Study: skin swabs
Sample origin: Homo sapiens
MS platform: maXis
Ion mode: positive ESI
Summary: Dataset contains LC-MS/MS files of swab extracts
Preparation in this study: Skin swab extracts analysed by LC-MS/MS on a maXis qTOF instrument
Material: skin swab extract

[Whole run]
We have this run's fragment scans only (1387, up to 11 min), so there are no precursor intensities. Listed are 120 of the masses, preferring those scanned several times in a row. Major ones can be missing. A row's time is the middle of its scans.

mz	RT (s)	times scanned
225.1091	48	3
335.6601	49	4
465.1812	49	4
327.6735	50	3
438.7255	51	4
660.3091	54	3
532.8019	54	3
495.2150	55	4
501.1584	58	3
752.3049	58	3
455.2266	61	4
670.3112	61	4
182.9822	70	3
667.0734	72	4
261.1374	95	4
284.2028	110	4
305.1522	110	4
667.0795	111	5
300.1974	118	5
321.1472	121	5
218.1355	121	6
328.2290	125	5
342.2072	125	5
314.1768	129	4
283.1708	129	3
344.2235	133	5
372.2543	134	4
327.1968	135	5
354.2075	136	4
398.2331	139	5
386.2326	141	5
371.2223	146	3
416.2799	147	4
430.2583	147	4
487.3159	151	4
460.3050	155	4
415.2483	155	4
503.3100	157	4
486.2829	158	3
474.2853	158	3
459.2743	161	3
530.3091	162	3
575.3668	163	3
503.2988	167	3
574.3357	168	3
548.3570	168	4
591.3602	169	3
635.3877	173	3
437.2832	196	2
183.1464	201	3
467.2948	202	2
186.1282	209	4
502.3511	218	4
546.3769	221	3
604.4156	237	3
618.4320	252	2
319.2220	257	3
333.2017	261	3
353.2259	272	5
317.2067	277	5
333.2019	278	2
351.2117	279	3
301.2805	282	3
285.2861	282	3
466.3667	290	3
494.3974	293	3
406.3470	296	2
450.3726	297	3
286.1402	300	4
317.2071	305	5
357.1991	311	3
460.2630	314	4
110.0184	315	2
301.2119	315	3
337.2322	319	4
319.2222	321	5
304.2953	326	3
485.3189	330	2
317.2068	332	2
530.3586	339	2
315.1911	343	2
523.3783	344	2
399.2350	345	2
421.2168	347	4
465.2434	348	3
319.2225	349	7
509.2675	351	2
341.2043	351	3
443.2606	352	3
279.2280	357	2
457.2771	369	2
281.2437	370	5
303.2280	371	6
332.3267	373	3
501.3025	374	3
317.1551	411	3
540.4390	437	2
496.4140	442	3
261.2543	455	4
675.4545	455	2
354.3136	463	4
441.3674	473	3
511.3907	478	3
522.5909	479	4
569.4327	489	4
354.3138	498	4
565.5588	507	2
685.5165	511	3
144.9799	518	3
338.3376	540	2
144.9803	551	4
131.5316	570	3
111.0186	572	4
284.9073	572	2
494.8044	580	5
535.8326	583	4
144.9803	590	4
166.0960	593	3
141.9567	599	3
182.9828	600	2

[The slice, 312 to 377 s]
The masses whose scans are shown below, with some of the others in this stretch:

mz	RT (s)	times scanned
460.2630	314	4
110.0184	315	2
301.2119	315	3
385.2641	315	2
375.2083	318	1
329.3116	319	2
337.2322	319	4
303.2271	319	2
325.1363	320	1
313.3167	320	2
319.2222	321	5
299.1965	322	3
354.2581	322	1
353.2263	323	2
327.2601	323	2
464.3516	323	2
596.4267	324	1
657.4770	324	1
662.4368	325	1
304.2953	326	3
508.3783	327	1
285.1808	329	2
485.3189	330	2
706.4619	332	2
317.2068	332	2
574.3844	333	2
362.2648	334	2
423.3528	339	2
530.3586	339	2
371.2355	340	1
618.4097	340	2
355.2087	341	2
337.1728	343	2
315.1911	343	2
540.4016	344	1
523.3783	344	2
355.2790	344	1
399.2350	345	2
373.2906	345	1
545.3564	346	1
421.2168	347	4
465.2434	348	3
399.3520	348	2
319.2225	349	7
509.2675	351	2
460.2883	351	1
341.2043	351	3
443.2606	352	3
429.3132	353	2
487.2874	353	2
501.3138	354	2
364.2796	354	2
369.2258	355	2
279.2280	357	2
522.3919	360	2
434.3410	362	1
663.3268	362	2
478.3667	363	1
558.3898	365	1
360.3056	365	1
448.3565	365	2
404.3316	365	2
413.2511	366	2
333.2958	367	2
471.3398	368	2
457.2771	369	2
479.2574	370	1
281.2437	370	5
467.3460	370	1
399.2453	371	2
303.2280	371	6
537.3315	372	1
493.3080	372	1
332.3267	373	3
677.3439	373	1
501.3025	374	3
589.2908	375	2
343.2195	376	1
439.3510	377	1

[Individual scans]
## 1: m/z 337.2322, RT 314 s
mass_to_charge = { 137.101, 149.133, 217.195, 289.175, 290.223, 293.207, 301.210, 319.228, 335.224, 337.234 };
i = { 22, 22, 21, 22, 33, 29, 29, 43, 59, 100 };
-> Ion formula probably C20H31O4+. The selected precursor is its M+2 isotope peak.

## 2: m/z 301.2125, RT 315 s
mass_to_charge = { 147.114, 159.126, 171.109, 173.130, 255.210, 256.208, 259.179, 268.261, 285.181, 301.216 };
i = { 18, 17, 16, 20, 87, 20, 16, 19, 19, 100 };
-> Ion formula C20H29O2+; adduct and structure open. This scan alone may not settle the call.

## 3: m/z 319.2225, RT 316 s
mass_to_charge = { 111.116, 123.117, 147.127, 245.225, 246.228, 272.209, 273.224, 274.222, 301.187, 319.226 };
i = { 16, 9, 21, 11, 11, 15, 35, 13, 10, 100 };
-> Ion formula C20H31O3+; adduct and structure open. This scan alone may not settle the call.

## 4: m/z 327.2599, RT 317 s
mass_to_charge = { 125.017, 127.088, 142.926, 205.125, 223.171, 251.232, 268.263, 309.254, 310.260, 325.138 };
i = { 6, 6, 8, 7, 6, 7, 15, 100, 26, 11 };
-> Ion formula probably C18H35N2O3+. This scan alone may not settle the call. Confidence 0.75.
Peak assignments:
m/z 127.088 C6H11N2O+
m/z 223.171 C14H23O2+
m/z 268.263 C17H34NO+
m/z 309.254 C18H33N2O2+

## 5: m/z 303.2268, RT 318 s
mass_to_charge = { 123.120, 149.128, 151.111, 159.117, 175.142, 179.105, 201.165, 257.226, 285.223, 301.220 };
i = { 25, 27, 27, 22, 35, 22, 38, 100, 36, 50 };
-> No formula scored well. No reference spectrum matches.

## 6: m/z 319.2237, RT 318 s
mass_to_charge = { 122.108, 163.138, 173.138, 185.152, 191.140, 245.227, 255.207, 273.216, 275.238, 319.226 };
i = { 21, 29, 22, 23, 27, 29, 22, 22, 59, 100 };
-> Ion formula C20H31O3+; adduct and structure open. This scan alone may not settle the call.

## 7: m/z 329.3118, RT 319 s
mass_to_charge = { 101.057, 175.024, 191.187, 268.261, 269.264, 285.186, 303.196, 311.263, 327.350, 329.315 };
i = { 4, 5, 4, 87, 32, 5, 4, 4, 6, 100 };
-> Ion C19H41N2O2+, likely [M+H]+ of C19H40N2O2; structure open. This scan alone may not settle the call. Confidence 0.82.
Structure candidates for C19H40N2O2 [M+H]+, most likely first:
N,N-dimethyl-3-(tetradecanoylamino)propan-1-amine oxide, CCCCCCCCCCCCCC(=O)NCCC[N+](C)(C)[O-] (38%)
something else (62%)
Peak assignments:
m/z 268.261 C17H34NO+
m/z 329.315 C19H41N2O2+ precursor

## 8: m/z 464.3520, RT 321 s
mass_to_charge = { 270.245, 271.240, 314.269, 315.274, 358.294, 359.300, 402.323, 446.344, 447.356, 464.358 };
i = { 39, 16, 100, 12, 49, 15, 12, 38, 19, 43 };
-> Ion C24H50NO7+, likely [M+H]+ of C24H49NO7; structure open. Confidence 0.85.
Structure candidates for C24H49NO7 [M+H]+, most likely first:
CCCCCCCCCCCC(=O)N(CCOCCOCCO)CCOCCOCCO (in silico) (22%)
something else (78%)
Peak assignments:
m/z 270.245 C16H32NO2+
m/z 314.269 C18H36NO3+
m/z 358.294 C20H40NO4+
m/z 402.323 C22H44NO5+
m/z 446.344 C24H48NO6+
m/z 464.358 C24H50NO7+ precursor

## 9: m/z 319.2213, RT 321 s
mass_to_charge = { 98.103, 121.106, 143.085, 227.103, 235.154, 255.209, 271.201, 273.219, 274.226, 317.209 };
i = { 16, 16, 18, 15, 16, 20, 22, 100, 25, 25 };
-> Formula candidates: C15H31N2O5+ 0.85. The first would be C15H30N2O5 as [M+H]+. Assuming C15H31N2O5+: assigned product ions: 273.219 C14H29N2O3+, 271.201 C14H27N2O3+, 255.209 C14H27N2O2+, 235.154 C11H23O5+, 143.085 C11H11+. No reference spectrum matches.

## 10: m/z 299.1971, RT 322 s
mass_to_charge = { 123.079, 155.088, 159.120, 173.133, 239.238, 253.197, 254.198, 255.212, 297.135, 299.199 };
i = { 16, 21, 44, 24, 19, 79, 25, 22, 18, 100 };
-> Ion formula C20H27O2+; adduct and structure open. This scan alone may not settle the call.

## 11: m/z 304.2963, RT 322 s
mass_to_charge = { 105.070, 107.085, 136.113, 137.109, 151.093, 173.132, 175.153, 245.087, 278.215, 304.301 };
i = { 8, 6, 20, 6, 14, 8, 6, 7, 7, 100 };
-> Ion formula probably C21H38N+. This scan alone may not settle the call.

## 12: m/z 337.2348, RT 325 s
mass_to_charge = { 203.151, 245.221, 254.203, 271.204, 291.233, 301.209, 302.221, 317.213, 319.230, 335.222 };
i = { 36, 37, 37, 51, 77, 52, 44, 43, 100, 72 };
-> Formula candidates: C20H33O4+ 0.32. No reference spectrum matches.

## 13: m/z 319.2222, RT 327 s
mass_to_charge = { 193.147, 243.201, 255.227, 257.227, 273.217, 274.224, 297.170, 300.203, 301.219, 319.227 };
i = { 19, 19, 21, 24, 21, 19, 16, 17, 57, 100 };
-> Neutral losses: CH2O2 to 273.217. No formula scored well. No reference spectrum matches.

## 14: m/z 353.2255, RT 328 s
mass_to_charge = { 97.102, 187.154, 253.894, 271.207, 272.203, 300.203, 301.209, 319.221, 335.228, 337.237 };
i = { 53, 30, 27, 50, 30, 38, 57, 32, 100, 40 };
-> Ion formula probably C22H29N2O2+. This scan alone may not settle the call. Some main peaks are unassigned, so the spectrum may be mixed.

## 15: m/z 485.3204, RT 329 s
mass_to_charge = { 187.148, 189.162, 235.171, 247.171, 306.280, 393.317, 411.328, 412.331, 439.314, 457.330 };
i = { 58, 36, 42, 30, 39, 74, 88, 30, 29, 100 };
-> Ion formula C30H45O5+; adduct and structure open. This scan alone may not settle the call. Confidence 0.94.
Peak assignments:
m/z 187.148 C14H19+
m/z 189.162 C14H21+
m/z 235.171 C15H23O2+
m/z 247.171 C16H23O2+
m/z 393.317 C28H41O+
m/z 411.328 C28H43O2+
m/z 457.330 C29H45O4+

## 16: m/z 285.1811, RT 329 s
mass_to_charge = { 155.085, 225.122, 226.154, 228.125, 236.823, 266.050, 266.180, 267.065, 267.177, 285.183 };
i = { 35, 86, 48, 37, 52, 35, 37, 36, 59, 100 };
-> Ion formula probably C19H25O2+. This scan alone may not settle the call. Some main peaks are unassigned, so the spectrum may be mixed.

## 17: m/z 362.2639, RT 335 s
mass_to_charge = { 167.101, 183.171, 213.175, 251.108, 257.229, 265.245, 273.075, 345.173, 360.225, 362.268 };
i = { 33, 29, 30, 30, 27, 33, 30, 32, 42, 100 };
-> Ion formula probably C22H36NO3+. This scan alone may not settle the call. Some main peaks are unassigned, so the spectrum may be mixed.

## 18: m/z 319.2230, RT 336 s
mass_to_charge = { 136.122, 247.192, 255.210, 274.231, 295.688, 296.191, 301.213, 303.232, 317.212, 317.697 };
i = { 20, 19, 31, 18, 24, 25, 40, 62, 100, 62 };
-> Ion formula C20H31O3+; adduct and structure open. This scan alone may not settle the call.

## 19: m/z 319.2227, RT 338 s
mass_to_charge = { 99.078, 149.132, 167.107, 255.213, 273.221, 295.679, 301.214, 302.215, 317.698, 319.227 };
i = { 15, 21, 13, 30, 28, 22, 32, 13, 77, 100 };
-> Ion formula C20H31O3+; adduct and structure open. This scan alone may not settle the call.

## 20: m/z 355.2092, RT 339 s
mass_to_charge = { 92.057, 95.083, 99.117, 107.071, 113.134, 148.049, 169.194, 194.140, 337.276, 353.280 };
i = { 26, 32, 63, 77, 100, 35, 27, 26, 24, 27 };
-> By mass alone: 169.194 C12H25+, 113.134 C8H17+, 99.117 C7H15+. No formula scored well. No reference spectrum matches.

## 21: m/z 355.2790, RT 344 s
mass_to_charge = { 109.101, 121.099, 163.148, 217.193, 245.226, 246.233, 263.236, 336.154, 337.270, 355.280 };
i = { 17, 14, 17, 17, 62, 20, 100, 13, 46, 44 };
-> Neutral losses: H2O to 337.270. Formula candidates: C19H40NaO4+ 0.09. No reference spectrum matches.

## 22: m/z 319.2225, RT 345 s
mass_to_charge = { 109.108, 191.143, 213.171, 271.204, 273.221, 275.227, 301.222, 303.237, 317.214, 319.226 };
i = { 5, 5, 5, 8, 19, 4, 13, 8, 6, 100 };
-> Ion formula C20H31O3+; adduct and structure open. This scan alone may not settle the call.

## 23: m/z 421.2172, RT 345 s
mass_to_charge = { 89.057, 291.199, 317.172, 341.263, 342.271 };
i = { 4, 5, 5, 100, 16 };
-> Ion C18H38NaO7S+, likely [M+Na]+ of C18H38O7S; structure open. This scan alone may not settle the call. Confidence 0.88.
Structure candidates for C18H38O7S [M+Na]+, most likely first:
2-[2-(2-dodecoxyethoxy)ethoxy]ethyl hydrogen sulfate, CCCCCCCCCCCCOCCOCCOCCOS(=O)(=O)O (37%)
something else (63%)
Peak assignments:
m/z 291.199 C15H31O3S+
m/z 341.263 C18H38NaO4+

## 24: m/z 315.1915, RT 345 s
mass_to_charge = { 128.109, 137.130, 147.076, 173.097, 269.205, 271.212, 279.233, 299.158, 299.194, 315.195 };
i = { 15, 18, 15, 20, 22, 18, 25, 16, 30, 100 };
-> Ion formula probably C20H27O3+. This scan alone may not settle the call.

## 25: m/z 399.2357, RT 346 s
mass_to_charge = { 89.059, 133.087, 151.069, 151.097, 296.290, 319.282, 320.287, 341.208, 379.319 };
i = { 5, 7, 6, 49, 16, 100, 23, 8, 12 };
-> Elutes with scan 23, and the two masses fit one molecule, C18H38O7S, as [M+Na]+ there and [M+H]+ here. So this ion is probably C18H39O7S+.
Structure candidates for C18H38O7S [M+H]+, most likely first:
2-[2-(2-dodecoxyethoxy)ethoxy]ethyl hydrogen sulfate, CCCCCCCCCCCCOCCOCCOCCOS(=O)(=O)O (45%)
something else (55%)
Peak assignments:
m/z 89.059 C4H9O2+
m/z 133.087 C6H13O3+
m/z 151.097 C6H15O4+
m/z 319.282 C18H39O4+

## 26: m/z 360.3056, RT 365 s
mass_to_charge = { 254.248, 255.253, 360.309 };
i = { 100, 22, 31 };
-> Ion formula probably C20H42NO4+. Confidence 0.76.
Peak assignments:
m/z 254.248 C16H32NO+
m/z 360.309 C20H42NO4+ precursor

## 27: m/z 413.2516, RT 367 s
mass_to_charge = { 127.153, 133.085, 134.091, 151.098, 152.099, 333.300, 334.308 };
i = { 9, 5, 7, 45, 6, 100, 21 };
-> Tentatively 2-[2-(2-tridecoxyethoxy)ethoxy]ethyl hydrogen sulfate, CCCCCCCCCCCCCOCCOCCOCCOS(=O)(=O)O or a related isomer (C19H40O7S, [M+H]+). Confidence 0.57.
Peak assignments:
m/z 133.085 C6H13O3+
m/z 151.098 C6H15O4+
m/z 333.300 C19H41O4+

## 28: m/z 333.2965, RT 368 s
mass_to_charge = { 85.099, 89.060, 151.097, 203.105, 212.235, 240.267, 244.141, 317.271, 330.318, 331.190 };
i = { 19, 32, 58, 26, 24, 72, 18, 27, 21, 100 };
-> Ion formula probably C19H41O4+. This scan alone may not settle the call.

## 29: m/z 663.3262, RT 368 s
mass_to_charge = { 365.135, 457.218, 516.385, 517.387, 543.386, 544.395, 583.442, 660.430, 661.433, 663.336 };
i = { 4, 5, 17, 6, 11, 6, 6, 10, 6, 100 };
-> No formula scored well. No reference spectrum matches.

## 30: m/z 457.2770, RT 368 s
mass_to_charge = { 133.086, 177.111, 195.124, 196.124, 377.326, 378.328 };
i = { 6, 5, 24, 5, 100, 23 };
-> Tentatively CCCCCCCCCCCCCOCCOCCOCCOCCOS(=O)(=O)O or a related isomer (C21H44O8S, [M+H]+). Confidence 0.63. Likely class: Organic sulfuric acids and derivatives.
Peak assignments:
m/z 133.086 C6H13O3+
m/z 177.111 C8H17O4+
m/z 195.124 C8H19O5+
m/z 377.326 C21H45O5+

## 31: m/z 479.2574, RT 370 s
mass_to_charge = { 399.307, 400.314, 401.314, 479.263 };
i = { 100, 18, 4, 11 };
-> Comes out with scan 30, and the two masses fit one molecule, C21H44O8S, as [M+H]+ there and [M+Na]+ here. [M+Na]+ of C21H44O8S; probably CCCCCCCCCCCCCOCCOCCOCCOCCOS(=O)(=O)O or a near isomer. Confidence 0.77. Likely class: Organic sulfuric acids and derivatives.
Peak assignments:
m/z 399.307 C21H44NaO5+
m/z 479.263 C21H44NaO8S+ precursor

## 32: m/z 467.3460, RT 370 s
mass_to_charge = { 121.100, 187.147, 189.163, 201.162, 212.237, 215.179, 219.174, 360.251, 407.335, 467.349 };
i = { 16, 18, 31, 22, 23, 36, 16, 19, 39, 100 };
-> Ion formula probably C31H47O3+. This scan alone may not settle the call. Confidence 0.84.
Structure candidates for C31H50O5 [M+H-2H2O]+, most likely first:
Tormentic acid methyl ester, COC(=O)C12CCC(C)C(C)(O)C1C1=CCC3C4(C)CC(O)C(O)C(C)(C)C4CCC3(C)C1(C)CC2 (10%)
something else (90%)
Peak assignments:
m/z 121.100 C9H13+
m/z 187.147 C14H19+
m/z 189.163 C14H21+
m/z 201.162 C15H21+
m/z 215.179 C16H23+
m/z 219.174 C15H23O+
m/z 407.335 C29H43O+
m/z 467.349 C31H47O3+ precursor

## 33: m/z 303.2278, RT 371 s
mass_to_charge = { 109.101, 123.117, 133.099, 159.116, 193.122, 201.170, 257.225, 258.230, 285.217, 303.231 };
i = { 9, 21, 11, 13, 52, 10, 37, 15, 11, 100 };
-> Ion formula C20H31O2+; adduct and structure open. This scan alone may not settle the call. Confidence 0.94.
Structure candidates for C20H30O2 [M+H]+, most likely first:
(5xi,9xi,13alpha)-Pimara-7,15-dien-18-oic acid, C=CC1(C)CCC2C(=CCC3C(C)(C(=O)O)CCCC23C)C1 (21%)
something else (79%)
Peak assignments:
m/z 109.101 C8H13+
m/z 123.117 C9H15+
m/z 133.099 C10H13+
m/z 159.116 C12H15+
m/z 193.122 C12H17O2+
m/z 257.225 C19H29+
m/z 303.231 C20H31O2+ precursor

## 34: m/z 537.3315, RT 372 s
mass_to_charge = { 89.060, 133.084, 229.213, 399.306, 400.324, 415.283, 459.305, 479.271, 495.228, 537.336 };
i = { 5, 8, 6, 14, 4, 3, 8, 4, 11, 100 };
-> By mass alone: 89.060 C4H9O2+. No formula scored well. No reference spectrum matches.

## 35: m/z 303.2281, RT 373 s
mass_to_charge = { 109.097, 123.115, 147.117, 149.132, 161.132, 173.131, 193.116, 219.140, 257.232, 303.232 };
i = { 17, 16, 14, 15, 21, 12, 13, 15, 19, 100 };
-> Ion formula C20H31O2+; adduct and structure open. This scan alone may not settle the call.

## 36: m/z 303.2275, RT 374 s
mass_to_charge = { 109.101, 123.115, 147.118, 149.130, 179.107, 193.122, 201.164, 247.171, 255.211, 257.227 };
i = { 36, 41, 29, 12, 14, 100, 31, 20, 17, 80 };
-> Ion formula probably C20H31O2+. Confidence 0.80.
Peak assignments:
m/z 109.101 C8H13+
m/z 123.115 C9H15+
m/z 147.118 C11H15+
m/z 149.130 C11H17+
m/z 179.107 C11H15O2+
m/z 193.122 C12H17O2+
m/z 201.164 C15H21+
m/z 247.171 C16H23O2+
m/z 255.211 C19H27+
m/z 257.227 C19H29+

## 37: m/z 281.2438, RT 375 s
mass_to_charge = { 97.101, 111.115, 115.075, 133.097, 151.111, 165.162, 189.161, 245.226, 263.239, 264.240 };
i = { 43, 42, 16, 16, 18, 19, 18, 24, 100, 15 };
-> Ion formula probably C18H33O2+. This scan alone may not settle the call. Confidence 0.85.
Peak assignments:
m/z 97.101 C7H13+
m/z 111.115 C8H15+
m/z 115.075 C6H11O2+
m/z 151.111 C10H15O+
m/z 165.162 C12H21+
m/z 245.226 C18H29+
m/z 263.239 C18H31O+

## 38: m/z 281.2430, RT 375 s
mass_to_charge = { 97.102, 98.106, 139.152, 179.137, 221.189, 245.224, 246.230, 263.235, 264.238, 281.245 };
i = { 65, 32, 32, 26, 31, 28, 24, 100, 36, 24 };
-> Neutral losses: 2 H2O to 245.224. No formula scored well. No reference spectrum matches.

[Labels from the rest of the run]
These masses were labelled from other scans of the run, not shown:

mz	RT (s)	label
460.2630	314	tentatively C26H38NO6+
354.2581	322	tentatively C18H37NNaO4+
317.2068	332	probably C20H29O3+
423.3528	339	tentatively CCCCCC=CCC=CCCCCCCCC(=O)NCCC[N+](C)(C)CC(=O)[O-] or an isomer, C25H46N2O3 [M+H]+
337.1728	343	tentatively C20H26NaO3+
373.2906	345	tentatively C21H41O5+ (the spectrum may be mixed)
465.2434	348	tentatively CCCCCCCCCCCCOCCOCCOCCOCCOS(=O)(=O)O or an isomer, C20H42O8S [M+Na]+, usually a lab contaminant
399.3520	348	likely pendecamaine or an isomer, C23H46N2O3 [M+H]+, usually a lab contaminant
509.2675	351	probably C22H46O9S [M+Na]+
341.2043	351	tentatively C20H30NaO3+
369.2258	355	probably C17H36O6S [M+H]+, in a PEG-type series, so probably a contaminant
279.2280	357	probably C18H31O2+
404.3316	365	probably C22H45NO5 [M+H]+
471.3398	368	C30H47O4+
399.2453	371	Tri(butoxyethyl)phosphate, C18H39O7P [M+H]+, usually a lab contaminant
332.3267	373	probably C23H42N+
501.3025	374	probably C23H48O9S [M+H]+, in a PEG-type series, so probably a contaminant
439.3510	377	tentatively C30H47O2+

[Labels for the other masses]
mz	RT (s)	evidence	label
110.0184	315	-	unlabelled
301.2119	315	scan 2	probably C20H29O2+
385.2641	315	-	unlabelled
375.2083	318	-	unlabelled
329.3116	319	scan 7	probably C19H40N2O2 [M+H]+
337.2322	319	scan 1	perhaps an isotope peak of C20H31O4+
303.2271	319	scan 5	unlabelled
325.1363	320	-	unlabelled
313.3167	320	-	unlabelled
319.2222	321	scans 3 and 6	probably C20H31O3+
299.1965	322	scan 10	probably C20H27O2+
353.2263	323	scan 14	tentatively C22H29N2O2+ (the spectrum may be mixed)
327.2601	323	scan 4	tentatively C18H35N2O3+
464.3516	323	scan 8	probably C24H49NO7 [M+H]+
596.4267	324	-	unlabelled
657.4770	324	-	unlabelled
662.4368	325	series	probably a PEG-type polymer or detergent, one of a series 44.026 Da apart in neutral mass
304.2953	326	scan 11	tentatively C21H38N+
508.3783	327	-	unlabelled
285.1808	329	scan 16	tentatively C19H25O2+ (the spectrum may be mixed)
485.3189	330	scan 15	probably C30H45O5+
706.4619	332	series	probably a PEG-type polymer or detergent, one of a series 44.026 Da apart in neutral mass
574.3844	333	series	probably a PEG-type polymer or detergent, one of a series 44.026 Da apart in neutral mass
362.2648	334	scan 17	tentatively C22H36NO3+ (the spectrum may be mixed)
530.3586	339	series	probably a PEG-type polymer or detergent, one of a series 44.026 Da apart in neutral mass
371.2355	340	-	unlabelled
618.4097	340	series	probably a PEG-type polymer or detergent, one of a series 44.026 Da apart in neutral mass
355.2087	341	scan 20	unlabelled
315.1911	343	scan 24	tentatively C20H27O3+
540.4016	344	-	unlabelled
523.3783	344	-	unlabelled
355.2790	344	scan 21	unlabelled
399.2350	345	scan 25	probably C18H38O7S [M+H]+
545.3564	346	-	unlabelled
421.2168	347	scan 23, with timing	probably [M+Na]+ of the molecule that gives 399.2350 (C18H38O7S)
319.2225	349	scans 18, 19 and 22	probably C20H31O3+
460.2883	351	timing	probably [M+NH4]+ of the molecule that gives 465.2434 (tentatively CCCCCCCCCCCCOCCOCCOCCOCCOS(=O)(=O)O or an isomer), usually a lab contaminant
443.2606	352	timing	probably [M+H]+ of the molecule that gives 465.2434 (tentatively CCCCCCCCCCCCOCCOCCOCCOCCOS(=O)(=O)O or an isomer), usually a lab contaminant
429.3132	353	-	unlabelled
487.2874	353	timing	probably [M+H]+ of the molecule that gives 509.2675 (C22H46O9S)
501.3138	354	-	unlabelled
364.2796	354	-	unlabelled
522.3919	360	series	probably a PEG-type polymer or detergent, one of a series 44.026 Da apart in neutral mass
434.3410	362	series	probably a PEG-type polymer or detergent, one of a series 44.026 Da apart in neutral mass
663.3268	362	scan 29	unlabelled
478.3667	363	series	probably a PEG-type polymer or detergent, one of a series 44.026 Da apart in neutral mass
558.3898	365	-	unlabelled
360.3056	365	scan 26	tentatively C20H42NO4+
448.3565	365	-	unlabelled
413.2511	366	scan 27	tentatively 2-[2-(2-tridecoxyethoxy)ethoxy]ethyl hydrogen sulfate or an isomer, C19H40O7S [M+H]+, usually a lab contaminant
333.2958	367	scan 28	tentatively C19H41O4+
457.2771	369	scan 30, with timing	probably [M+H]+ of the molecule that gives 479.2574 (likely CCCCCCCCCCCCCOCCOCCOCCOCCOS(=O)(=O)O or an isomer), usually a lab contaminant
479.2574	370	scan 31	likely CCCCCCCCCCCCCOCCOCCOCCOCCOS(=O)(=O)O or an isomer, C21H44O8S [M+Na]+, usually a lab contaminant
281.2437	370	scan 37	tentatively C18H33O2+
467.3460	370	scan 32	tentatively C31H47O3+
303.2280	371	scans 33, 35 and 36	probably C20H31O2+
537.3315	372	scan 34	unlabelled
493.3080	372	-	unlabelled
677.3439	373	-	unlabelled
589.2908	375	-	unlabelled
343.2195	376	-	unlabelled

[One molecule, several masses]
- At 345 s, 2 masses probably come from one molecule, C18H38O7S: 399.2350 [M+H]+ and 421.2168 [M+Na]+.
- At 348 s, 3 masses probably come from one molecule, tentatively CCCCCCCCCCCCOCCOCCOCCOCCOS(=O)(=O)O or an isomer (C20H42O8S), usually a lab contaminant: 465.2434 [M+Na]+, 443.2606 [M+H]+ and 460.2883 [M+NH4]+.
- At 351 s, 2 masses probably come from one molecule, C22H46O9S: 509.2675 [M+Na]+ and 487.2874 [M+H]+.
- At 370 s, 2 masses probably come from one molecule, likely CCCCCCCCCCCCCOCCOCCOCCOCCOS(=O)(=O)O or an isomer (C21H44O8S), usually a lab contaminant: 479.2574 [M+Na]+ and 457.2771 [M+H]+.